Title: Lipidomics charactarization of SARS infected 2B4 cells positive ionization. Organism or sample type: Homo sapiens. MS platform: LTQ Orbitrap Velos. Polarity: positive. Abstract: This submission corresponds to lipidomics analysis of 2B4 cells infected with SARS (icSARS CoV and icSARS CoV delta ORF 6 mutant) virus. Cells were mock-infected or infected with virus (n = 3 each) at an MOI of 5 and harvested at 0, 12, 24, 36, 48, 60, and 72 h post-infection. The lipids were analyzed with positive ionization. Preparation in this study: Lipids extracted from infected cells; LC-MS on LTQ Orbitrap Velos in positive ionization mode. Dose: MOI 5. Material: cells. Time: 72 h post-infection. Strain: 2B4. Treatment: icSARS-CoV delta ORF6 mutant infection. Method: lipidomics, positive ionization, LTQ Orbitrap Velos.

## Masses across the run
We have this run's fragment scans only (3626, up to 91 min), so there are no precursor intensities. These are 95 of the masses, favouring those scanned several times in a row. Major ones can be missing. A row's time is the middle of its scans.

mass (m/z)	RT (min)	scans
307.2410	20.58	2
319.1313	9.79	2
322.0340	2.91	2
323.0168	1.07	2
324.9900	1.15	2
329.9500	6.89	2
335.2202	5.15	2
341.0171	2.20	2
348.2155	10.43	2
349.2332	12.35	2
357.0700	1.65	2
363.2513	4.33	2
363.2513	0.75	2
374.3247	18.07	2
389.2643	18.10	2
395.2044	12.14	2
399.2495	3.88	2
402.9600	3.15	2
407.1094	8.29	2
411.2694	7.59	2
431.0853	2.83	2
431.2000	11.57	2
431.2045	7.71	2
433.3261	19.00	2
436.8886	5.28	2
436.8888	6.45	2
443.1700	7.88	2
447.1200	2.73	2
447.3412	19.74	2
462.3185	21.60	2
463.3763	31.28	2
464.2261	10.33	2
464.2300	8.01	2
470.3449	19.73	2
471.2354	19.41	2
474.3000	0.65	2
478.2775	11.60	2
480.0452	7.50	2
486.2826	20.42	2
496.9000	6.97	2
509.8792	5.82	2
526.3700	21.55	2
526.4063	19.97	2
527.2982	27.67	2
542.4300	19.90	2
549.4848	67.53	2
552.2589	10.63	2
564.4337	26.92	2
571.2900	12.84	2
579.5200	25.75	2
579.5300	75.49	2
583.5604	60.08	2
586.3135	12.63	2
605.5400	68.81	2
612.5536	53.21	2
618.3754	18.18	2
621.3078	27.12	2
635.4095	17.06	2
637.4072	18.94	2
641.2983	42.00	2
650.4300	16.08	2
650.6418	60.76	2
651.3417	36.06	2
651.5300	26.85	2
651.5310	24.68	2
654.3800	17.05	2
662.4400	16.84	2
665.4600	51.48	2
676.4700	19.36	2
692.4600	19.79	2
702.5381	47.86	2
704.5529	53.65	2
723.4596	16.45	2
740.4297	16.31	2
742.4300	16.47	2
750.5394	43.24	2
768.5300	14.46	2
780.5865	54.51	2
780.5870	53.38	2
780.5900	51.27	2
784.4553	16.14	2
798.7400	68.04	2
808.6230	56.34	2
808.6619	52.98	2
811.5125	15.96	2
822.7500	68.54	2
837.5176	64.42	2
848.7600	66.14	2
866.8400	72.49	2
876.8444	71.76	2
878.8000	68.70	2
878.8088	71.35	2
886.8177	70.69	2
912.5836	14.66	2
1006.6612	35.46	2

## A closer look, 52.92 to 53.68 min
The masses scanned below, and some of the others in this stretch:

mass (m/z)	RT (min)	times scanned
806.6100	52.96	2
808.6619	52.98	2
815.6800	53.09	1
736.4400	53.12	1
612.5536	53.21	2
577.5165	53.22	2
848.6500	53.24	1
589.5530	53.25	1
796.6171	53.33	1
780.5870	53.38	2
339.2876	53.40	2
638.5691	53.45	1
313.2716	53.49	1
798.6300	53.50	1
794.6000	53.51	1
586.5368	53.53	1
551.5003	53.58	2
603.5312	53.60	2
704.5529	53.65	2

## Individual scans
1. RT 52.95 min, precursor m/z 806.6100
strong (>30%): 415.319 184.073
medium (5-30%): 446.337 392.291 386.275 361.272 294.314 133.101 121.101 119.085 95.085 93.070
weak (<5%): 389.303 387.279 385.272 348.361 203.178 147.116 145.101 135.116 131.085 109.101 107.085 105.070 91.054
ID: By mass alone: 133.101 C10H13+, 121.101 C9H13+, 119.085 C9H11+, 95.085 C7H11+, 93.070 C7H9+.

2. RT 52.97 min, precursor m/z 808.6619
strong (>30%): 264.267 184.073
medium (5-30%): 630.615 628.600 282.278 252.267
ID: The fragments point to hexosylceramide: HexCer 18:1;O2/24:2, C48H89NO8, [M+H]+. Double-bond positions are not determined.
Annotated peaks:
  630.615 = C42H80NO2+
  628.600 = C42H78NO2+
  282.278 = C18H36NO+
  264.267 = C18H34N+
  252.267 = C17H34N+

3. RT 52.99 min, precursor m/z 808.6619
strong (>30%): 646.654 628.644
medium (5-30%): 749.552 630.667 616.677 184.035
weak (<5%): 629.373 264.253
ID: Composition C48H90NO8+; not identified further. A better scan would help confirm this.

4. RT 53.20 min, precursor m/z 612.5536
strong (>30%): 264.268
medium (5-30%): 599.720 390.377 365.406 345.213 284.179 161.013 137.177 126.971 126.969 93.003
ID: Tentative composition C37H74NO5+.
Annotated peaks:
  264.268 = C18H34N+

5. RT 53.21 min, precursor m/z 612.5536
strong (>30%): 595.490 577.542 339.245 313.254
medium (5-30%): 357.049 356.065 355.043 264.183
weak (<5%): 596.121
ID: Composition C37H74NO5+; not identified further. A better scan would help confirm this.

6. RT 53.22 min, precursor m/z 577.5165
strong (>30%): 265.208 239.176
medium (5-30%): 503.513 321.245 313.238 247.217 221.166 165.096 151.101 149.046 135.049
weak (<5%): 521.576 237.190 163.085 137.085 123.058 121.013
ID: Tentative composition C37H69O4+. A better scan would help confirm this.

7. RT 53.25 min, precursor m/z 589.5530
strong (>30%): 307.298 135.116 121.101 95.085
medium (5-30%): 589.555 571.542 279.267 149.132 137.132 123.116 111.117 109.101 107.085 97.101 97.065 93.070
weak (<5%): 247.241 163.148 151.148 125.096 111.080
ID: Composition C39H73O3+; not identified further.
Annotated peaks:
  589.555 = C39H73O3+ precursor
  571.542 = C39H71O2+ (loss of H2O)
  307.298 = C21H39O+
  279.267 = C19H35O+
  247.241 = C18H31+
  149.132 = C11H17+
  137.132 = C10H17+
  135.116 = C10H15+
  125.096 = C8H13O+
  123.116 = C9H15+
  121.101 = C9H13+
  111.117 = C8H15+
  111.080 = C7H11O+
  109.101 = C8H13+
  107.085 = C8H11+
  97.101 = C7H13+
  97.065 = C6H9O+
  95.085 = C7H11+
  93.070 = C7H9+

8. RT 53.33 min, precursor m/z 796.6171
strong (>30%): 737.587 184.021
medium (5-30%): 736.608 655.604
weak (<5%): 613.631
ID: Tentative composition C46H87NO7P+.

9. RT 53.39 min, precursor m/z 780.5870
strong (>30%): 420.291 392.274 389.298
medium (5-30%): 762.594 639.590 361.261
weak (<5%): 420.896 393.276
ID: Composition C45H83NO7P+; not identified further. A better scan would help confirm this.

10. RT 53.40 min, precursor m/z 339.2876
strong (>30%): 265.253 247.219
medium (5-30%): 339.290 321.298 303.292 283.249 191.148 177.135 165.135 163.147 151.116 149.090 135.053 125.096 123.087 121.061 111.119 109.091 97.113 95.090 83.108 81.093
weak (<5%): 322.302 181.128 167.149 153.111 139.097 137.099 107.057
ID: C21H39O3+; most likely C21H38O3 as [M+H]+. No structure assigned. Much of the strong signal is not assigned to this ion.

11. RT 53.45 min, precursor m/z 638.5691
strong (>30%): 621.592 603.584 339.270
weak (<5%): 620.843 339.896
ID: Reads as inorganic or metal-containing ion.

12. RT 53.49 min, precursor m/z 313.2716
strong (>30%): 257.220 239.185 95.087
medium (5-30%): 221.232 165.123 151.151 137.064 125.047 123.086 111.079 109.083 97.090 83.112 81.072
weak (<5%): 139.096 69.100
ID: Tentative composition C19H37O3+. A better scan would help confirm this. Much of the strong signal is not assigned to this ion.

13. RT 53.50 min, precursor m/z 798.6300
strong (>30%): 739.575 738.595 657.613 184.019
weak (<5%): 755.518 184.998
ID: Tentative composition C46H89NO7P+. A better scan would help confirm this. Much of the strong signal is not assigned to this ion.

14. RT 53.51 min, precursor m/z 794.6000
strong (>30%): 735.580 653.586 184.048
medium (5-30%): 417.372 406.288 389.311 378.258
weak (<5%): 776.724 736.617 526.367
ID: Tentative composition C46H85NO7P+. A better scan would help confirm this. Much of the strong signal is not assigned to this ion.

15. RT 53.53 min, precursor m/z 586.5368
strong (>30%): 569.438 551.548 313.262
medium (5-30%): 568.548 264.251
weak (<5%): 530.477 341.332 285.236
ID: Tentative composition C35H72NO5+. A better scan would help confirm this. Much of the strong signal is not assigned to this ion.

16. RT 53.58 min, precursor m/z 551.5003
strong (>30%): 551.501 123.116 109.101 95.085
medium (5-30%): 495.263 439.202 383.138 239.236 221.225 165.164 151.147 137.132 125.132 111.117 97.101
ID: Composition C35H67O4+; not identified further. Likely class: Glycerolipids.
Annotated peaks:
  551.501 = C35H67O4+ precursor
  239.236 = C16H31O+
  221.225 = C16H29+
  165.164 = C12H21+
  151.147 = C11H19+
  137.132 = C10H17+
  125.132 = C9H17+
  123.116 = C9H15+
  111.117 = C8H15+
  109.101 = C8H13+
  97.101 = C7H13+
  95.085 = C7H11+

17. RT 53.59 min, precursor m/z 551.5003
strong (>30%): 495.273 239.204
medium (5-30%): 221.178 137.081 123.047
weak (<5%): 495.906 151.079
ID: Composition C35H67O4+; not identified further. A better scan would help confirm this.

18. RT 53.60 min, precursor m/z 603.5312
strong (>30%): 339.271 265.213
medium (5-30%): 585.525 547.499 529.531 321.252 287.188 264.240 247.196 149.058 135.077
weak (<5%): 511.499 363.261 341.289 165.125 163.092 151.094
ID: Tentative composition C39H71O4+. A better scan would help confirm this. Much of the strong signal is not assigned to this ion.

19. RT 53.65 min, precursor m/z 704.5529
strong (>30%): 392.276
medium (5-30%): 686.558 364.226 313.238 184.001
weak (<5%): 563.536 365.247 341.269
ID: Composition C39H79NO7P+; not identified further. A better scan would help confirm this.

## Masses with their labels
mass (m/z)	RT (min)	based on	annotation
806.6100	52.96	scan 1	unknown
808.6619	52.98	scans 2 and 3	HexCer 18:1;O2/24:2, C48H89NO8 [M+H]+
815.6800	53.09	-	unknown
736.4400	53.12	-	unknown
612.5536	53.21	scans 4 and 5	tentatively C37H74NO5+
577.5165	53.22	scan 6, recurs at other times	tentatively C37H69O4+ (perhaps background, or a peak's tail)
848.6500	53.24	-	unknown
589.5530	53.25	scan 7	C39H73O3+
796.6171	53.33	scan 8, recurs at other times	tentatively C46H87NO7P+ (perhaps background, or a peak's tail)
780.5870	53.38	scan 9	probably C45H83NO7P+
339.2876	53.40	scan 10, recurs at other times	probably C21H38O3 [M+H]+ (the spectrum may be mixed) (perhaps background, or a peak's tail)
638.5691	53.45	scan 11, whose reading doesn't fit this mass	unknown
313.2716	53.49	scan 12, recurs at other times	tentatively C19H37O3+ (the spectrum may be mixed) (perhaps background, or a peak's tail)
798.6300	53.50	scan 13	tentatively C46H89NO7P+ (the spectrum may be mixed)
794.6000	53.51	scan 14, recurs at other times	tentatively C46H85NO7P+ (the spectrum may be mixed) (perhaps background, or a peak's tail)
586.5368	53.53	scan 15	tentatively C35H72NO5+ (the spectrum may be mixed)
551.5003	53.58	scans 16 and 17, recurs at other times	C35H67O4+ (perhaps background, or a peak's tail)
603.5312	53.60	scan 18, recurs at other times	tentatively C39H71O4+ (the spectrum may be mixed) (perhaps background, or a peak's tail)
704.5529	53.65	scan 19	probably C39H79NO7P+